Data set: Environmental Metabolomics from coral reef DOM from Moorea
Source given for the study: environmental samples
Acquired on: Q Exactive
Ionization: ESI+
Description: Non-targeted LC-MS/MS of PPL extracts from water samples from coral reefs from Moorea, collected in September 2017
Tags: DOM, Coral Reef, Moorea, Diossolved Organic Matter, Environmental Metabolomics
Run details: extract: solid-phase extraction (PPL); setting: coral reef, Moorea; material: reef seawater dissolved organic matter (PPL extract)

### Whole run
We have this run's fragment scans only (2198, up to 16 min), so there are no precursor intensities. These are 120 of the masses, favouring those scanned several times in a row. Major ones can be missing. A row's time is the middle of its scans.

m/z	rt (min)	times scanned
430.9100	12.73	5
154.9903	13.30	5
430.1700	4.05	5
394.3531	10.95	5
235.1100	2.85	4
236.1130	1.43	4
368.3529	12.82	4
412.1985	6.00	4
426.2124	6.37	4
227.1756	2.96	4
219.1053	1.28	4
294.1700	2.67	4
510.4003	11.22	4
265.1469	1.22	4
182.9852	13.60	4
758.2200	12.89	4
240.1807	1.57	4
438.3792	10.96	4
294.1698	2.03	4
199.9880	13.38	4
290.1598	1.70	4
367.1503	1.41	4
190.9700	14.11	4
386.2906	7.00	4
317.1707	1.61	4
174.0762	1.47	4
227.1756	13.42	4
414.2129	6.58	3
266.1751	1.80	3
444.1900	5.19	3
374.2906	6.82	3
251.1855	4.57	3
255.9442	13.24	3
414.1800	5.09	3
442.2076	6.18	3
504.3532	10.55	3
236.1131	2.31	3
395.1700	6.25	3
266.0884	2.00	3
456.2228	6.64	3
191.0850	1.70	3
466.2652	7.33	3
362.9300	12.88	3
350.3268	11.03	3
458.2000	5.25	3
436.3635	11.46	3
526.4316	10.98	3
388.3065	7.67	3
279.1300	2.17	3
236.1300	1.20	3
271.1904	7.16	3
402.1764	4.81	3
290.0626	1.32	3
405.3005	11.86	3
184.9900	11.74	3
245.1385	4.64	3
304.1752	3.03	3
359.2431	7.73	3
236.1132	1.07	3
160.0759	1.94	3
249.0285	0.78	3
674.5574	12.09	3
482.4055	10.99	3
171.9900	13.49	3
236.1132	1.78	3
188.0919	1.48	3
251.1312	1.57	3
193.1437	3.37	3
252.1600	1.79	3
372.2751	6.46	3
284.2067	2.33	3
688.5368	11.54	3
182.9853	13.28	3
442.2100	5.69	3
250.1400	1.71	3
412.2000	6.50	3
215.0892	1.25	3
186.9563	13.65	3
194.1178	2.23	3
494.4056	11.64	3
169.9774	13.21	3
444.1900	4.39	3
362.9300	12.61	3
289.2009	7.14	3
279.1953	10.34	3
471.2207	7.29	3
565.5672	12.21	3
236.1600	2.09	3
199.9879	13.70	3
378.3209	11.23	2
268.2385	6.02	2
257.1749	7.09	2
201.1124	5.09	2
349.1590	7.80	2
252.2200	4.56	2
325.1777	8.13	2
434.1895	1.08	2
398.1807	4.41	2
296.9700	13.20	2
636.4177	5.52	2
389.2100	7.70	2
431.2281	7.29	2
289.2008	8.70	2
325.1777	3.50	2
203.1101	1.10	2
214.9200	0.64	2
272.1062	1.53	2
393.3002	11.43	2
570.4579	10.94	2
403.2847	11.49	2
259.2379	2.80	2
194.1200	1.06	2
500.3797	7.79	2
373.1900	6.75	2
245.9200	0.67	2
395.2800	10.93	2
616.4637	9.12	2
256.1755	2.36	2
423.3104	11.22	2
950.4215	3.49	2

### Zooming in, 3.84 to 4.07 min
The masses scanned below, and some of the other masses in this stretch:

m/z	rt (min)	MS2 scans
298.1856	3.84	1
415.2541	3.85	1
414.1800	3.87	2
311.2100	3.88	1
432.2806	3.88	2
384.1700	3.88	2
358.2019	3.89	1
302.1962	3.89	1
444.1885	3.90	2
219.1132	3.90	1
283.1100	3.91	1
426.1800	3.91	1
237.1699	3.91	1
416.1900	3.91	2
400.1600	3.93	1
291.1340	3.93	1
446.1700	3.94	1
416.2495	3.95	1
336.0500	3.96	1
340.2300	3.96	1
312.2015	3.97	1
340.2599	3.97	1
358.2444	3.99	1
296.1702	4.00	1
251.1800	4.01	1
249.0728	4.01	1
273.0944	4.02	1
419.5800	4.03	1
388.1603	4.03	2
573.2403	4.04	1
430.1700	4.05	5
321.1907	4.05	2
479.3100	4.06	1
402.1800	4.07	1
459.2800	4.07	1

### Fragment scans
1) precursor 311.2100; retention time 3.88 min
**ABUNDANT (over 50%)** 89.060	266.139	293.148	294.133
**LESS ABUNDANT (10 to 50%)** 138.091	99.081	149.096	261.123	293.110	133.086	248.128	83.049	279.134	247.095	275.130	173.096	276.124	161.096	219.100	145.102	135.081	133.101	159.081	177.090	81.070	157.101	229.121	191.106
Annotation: Small ions: 157.101 C12H13+, 149.096 C10H13O+, 145.102 C11H13+, 138.091 C8H12NO+, 135.081 C9H11O+, 133.101 C10H13+, 133.086 C6H13O3+, 99.081 C6H11O+, 89.060 C4H9O2+, 83.049 C5H7O+, 81.070 C6H9+. Commonly read as 133.086 (polyethylene glycol unit), 89.060 (polyethylene glycol unit), though other structures fit. No confident formula. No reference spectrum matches.

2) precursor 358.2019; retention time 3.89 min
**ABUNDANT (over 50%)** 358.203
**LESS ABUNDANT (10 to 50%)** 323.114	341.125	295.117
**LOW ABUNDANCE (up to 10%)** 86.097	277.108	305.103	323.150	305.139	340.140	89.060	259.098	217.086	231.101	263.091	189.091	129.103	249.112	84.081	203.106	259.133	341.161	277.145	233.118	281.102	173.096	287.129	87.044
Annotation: Small ions: 129.103 C6H13N2O+, 89.060 C4H9O2+, 87.044 C4H7O2+, 86.097 C5H12N+, 84.081 C5H10N+. Commonly read as 89.060 (polyethylene glycol unit), 86.097 (leucine or isoleucine immonium), 84.081 (lysine or pipecolate immonium), though other structures fit. No confident formula. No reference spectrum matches.

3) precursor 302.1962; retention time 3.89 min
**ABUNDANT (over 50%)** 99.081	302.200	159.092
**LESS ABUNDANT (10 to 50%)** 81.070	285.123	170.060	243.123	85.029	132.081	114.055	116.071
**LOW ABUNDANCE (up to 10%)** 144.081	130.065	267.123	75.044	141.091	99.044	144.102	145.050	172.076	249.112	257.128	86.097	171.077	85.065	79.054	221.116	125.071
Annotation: Mass differences fit C3H9N to 243.123. Small ions: 159.092 C10H11N2+, 116.071 C5H10NO2+, 114.055 C5H8NO2+, 99.081 C6H11O+, 85.029 C4H5O2+, 81.070 C6H9+, 75.044 C3H7O2+. Commonly read as 159.092 (tryptophan immonium), though other structures fit. No confident formula. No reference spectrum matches.

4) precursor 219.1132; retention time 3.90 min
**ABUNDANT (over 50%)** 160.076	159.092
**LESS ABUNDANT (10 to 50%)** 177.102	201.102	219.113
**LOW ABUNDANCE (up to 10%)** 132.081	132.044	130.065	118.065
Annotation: Likely formula C12H14N2O2 ([M+H]+, ion C12H15N2O2+). (p = 1.00). Likely class: Indoles and derivatives.
Ranked candidates for C12H14N2O2 [M+H]+: N-Acetylserotonin, CC(=O)NCCc1c[nH]c2ccc(O)cc12 0.11 | 3a-acetoxyl-1,2,3,3a,8,8a-hexahydropyrrolo-[2,3-b]indol, CC(=O)OC12CCNC1Nc1ccccc12 0.03 | other 0.86
Fragment ions: 132.081: C9H10N+ loss of C3H5NO2 | 159.092: C10H11N2+ loss of C2H4O2 | 160.076: C10H10NO+ loss of C2H5NO | 177.102: C10H13N2O+ loss of C2H2O | 201.102: C12H13N2O+ loss of H2O | 219.113: precursor

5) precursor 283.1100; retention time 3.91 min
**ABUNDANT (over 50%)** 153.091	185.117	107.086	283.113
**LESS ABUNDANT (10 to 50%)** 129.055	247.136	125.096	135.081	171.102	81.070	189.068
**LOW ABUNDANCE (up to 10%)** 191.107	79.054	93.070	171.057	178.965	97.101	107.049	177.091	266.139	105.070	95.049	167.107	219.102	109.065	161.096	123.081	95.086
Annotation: Small ions: 171.102 C9H15O3+, 135.081 C9H11O+, 129.055 C6H9O3+, 125.096 C8H13O+, 107.086 C8H11+, 107.049 C7H7O+, 105.070 C8H9+, 97.101 C7H13+, 95.049 C6H7O+, 93.070 C7H9+, 81.070 C6H9+, 79.054 C6H7+. Tentative formulas, best first: C14H20O4P+ 0.29; C15H20ClO3+ 0.10. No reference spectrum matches.

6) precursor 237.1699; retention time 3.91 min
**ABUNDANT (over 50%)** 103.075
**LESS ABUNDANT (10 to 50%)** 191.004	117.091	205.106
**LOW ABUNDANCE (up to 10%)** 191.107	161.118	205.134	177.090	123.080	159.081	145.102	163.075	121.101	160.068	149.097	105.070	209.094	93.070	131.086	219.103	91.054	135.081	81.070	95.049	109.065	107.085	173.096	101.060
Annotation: Small ions: 161.118 C8H17O3+, 117.091 C6H13O2+, 103.075 C5H11O2+. No confident formula. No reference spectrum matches.

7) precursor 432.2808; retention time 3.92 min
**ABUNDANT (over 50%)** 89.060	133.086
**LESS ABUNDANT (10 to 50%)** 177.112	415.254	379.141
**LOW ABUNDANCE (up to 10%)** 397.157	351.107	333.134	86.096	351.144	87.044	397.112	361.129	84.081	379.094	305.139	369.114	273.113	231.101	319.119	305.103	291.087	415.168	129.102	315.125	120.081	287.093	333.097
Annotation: [M+NH4]+ of C18H38O10, probably Nonaethylene glycol, OCCOCCOCCOCCOCCOCCOCCOCCOCCO. (p = 0.82).
Ranked candidates for C18H38O10 [M+NH4]+: Nonaethylene glycol, OCCOCCOCCOCCOCCOCCOCCOCCOCCO 0.82 | other 0.18
Fragment ions: 87.044: C4H7O2+ | 89.060: C4H9O2+ (piece *CCOCCO) | 133.086: C6H13O3+ (piece *CCOCCOCCO) | 177.112: C8H17O4+ (piece *CCOCCOCCOCCO) | 231.101: C14H15O3+ | 415.254: C18H39O10+ loss of NH3

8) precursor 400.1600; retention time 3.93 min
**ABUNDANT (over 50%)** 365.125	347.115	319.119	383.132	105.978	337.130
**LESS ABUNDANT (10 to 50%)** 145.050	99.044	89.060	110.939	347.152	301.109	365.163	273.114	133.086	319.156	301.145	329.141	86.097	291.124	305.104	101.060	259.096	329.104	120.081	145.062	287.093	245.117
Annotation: Composition C18H26NO9+; not identified further.

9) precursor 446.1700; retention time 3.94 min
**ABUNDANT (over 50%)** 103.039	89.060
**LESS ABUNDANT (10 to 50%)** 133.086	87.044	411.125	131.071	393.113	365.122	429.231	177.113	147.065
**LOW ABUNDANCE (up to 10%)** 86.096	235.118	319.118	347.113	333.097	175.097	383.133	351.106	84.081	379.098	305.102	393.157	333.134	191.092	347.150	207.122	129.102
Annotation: Small ions: 147.065 C6H11O4+, 133.086 C6H13O3+, 131.071 C6H11O3+, 103.039 C4H7O3+, 89.060 C4H9O2+, 87.044 C4H7O2+, 86.096 C5H12N+, 84.081 C5H10N+. Commonly read as 133.086 (polyethylene glycol unit), 89.060 (polyethylene glycol unit), though other structures fit. No confident formula. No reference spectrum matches.

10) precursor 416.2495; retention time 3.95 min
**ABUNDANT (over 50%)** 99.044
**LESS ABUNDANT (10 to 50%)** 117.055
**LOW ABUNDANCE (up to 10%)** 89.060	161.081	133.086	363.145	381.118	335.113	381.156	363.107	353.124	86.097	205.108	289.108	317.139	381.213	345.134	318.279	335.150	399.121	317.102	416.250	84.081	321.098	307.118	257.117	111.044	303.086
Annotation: Likely formula C17H34O10 ([M+NH4]+, ion C17H38NO10+). (p = 0.97).
Fragment ions: 89.060: C4H9O2+ | 99.044: C5H7O2+ | 117.055: C5H9O3+ | 133.086: C6H13O3+ | 161.081: C7H13O4+ | 416.250: precursor

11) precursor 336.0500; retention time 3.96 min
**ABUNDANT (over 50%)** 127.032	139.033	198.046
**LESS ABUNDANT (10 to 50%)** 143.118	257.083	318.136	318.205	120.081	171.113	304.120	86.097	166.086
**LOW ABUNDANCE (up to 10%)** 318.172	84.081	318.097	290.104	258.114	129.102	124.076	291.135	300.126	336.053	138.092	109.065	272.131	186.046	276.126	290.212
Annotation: Small ions: 138.092 C8H12NO+, 129.102 C6H13N2O+, 124.076 C7H10NO+, 120.081 C8H10N+, 109.065 C7H9O+, 86.097 C5H12N+, 84.081 C5H10N+. Commonly read as 120.081 (phenylalanine immonium), though other structures fit. Tentative formulas, best first: C10H14N3O8S+ 0.40. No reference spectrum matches.

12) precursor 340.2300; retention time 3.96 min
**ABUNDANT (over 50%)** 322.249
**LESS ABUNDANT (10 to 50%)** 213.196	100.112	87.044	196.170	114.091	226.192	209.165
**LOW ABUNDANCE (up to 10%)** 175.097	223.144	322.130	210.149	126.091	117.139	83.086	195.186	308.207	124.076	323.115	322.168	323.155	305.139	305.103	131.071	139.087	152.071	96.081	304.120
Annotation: Small ions: 114.091 C6H12NO+, 100.112 C6H14N+, 87.044 C4H7O2+. No confident formula. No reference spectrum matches.

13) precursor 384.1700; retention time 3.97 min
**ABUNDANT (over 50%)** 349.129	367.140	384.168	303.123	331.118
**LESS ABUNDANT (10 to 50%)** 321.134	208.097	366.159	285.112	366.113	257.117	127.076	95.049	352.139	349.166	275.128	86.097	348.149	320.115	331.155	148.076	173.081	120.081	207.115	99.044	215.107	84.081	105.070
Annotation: Likely metal adduct ion. A better scan would help confirm this. (p = 0.68)

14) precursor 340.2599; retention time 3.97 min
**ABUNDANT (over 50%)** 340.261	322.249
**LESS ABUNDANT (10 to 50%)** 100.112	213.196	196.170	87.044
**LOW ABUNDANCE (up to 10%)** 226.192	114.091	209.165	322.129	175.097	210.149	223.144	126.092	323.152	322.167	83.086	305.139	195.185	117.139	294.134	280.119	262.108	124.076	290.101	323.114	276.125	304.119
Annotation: Likely formula C18H33N3O3 ([M+H]+, ion C18H34N3O3+). (p = 0.91). Likely class: Lactams.
Ranked candidates for C18H33N3O3 [M+H]+: O=C1CCCCCNC(=O)CCCCC(=O)NCCCCCCN1 (in silico) 0.17 | O=C1CCCCCNC(=O)CCCCCNC(=O)CCCCCN1 0.12 | other 0.71
Fragment ions: 87.044: C4H7O2+ | 100.112: C6H14N+ | 114.091: C6H12NO+ | 126.092: C7H12NO+ | 196.170: C12H22NO+ | 209.165: C12H21N2O+ | 210.149: C12H20NO2+ | 213.196: C12H25N2O+ | 223.144: C12H19N2O2+ | 226.192: C12H24N3O+ | 322.249: C18H32N3O2+ loss of H2O | 340.261: precursor

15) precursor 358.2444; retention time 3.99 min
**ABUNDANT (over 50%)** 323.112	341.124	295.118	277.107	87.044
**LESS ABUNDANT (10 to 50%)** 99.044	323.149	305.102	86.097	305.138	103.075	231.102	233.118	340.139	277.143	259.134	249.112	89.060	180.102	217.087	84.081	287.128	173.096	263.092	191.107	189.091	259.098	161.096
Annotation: Composition C15H36NO8+; not identified further.

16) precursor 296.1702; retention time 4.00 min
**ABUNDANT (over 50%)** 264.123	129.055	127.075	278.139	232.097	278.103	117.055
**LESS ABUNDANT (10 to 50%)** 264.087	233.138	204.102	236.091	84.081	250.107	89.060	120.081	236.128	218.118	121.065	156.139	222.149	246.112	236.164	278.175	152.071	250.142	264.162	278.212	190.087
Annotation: Tentative composition C12H26NO7+. A better scan would help confirm this.

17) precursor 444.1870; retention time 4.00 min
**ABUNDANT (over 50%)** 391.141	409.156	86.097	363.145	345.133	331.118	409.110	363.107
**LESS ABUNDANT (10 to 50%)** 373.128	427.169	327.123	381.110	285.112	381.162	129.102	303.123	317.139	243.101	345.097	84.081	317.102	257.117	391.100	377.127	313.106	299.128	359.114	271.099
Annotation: Composition C20H30NO10+; not identified further. (p = 0.97).
Fragment ions: 243.101: C15H15O3+ | 285.112: C17H17O4+ | 299.128: C18H19O4+ | 303.123: C17H19O5+ | 313.106: C18H17O5+ | 317.102: C17H17O6+ | 317.139: C18H21O5+ | 327.123: C19H19O5+ | 331.118: C18H19O6+ | 345.097: C18H17O7+ | 345.133: C19H21O6+ | 359.114: C19H19O7+ | 363.107: C18H19O8+ | 363.145: C19H23O7+ | 373.128: C20H21O7+

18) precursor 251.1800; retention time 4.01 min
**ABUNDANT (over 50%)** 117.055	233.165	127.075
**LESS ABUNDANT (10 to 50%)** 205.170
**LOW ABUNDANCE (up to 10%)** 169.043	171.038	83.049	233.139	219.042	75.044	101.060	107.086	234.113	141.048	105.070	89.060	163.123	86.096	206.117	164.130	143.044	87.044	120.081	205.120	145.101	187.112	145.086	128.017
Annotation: No confident formula. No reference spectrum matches.

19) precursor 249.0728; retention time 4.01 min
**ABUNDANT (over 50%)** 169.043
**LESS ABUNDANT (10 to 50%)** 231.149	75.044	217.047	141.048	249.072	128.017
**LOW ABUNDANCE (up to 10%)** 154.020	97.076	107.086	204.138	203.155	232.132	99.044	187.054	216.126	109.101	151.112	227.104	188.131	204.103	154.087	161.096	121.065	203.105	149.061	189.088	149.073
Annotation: Mass differences fit CH4O to 217.047. Small ions: 107.086 C8H11+, 97.076 C5H9N2+, 75.044 C3H7O2+. No confident formula. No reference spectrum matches.

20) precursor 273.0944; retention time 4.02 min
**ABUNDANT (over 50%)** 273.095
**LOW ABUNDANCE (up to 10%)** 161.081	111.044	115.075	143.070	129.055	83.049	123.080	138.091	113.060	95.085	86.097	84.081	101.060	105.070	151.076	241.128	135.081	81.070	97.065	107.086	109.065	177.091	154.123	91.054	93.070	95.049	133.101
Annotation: Small ions: 161.081 C7H13O4+, 143.070 C7H11O3+, 138.091 C8H12NO+, 135.081 C9H11O+, 133.101 C10H13+, 129.055 C6H9O3+, 123.080 C8H11O+, 115.075 C6H11O2+, 113.060 C6H9O2+, 111.044 C6H7O2+, 109.065 C7H9O+, 107.086 C8H11+, 105.070 C8H9+, 101.060 C5H9O2+, 97.065 C6H9O+, 95.085 C7H11+, 95.049 C6H7O+, 93.070 C7H9+, 91.054 C7H7+, 86.097 C5H12N+, 84.081 C5H10N+, 83.049 C5H7O+, 81.070 C6H9+. No confident formula. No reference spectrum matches.

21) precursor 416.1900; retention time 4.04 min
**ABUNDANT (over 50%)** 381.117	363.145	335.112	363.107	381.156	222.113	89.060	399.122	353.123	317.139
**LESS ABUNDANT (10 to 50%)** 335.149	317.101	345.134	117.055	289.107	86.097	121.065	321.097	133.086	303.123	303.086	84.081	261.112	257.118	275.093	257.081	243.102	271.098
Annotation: Composition C19H30NO9+; not identified further. (p = 0.99).
Fragment ions: 89.060: C4H9O2+ | 117.055: C5H9O3+ | 121.065: C8H9O+ | 133.086: C6H13O3+ | 222.113: C12H16NO3+ | 257.118: C16H17O3+ | 289.107: C16H17O5+ | 303.086: C16H15O6+ | 303.123: C17H19O5+ | 317.101: C17H17O6+ | 317.139: C18H21O5+ | 321.097: C16H17O7+ | 335.112: C17H19O7+ | 335.149: C18H23O6+ | 345.134: C19H21O6+ | 353.123: C17H21O8+ | 363.145: C19H23O7+ loss of 2 H2O + NH3 | 381.156: C19H25O8+ loss of H2O + NH3

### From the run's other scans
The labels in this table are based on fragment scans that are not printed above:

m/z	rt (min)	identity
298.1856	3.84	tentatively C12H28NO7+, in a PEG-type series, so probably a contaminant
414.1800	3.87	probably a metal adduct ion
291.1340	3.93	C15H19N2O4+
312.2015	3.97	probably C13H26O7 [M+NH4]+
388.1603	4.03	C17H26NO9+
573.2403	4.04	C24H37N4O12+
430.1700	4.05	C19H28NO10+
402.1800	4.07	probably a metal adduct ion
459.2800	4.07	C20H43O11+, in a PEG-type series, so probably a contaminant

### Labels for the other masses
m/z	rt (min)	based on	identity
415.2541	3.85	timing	probably [M+H]+ of the molecule that gives 432.2806 (likely Nonaethylene glycol), usually a lab contaminant
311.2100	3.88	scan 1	unassigned
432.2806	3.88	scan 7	likely Nonaethylene glycol, C18H38O10 [M+NH4]+, usually a lab contaminant
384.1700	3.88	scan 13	probably a metal adduct ion
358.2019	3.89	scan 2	unassigned
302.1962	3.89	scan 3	unassigned
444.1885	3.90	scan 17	C20H30NO10+
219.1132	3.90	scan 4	probably C12H14N2O2 [M+H]+
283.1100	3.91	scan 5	unassigned
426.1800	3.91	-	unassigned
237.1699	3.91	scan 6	unassigned
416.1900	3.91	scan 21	C19H30NO9+
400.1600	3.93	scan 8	probably C18H26NO9+
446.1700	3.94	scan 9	unassigned
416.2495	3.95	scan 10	probably C17H34O10 [M+NH4]+, in a PEG-type series, so probably a contaminant
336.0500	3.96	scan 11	unassigned
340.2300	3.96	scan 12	unassigned
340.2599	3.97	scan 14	probably C18H33N3O3 [M+H]+
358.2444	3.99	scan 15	probably C15H36NO8+
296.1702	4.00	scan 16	tentatively C12H26NO7+
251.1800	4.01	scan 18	unassigned
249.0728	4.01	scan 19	unassigned
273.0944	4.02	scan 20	unassigned
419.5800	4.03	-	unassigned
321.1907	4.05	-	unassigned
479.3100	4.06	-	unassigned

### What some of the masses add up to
- At 3.88 min, 2 masses probably come from one molecule, likely Nonaethylene glycol (C18H38O10), usually a lab contaminant: 432.2806 [M+NH4]+ and 415.2541 [M+H]+.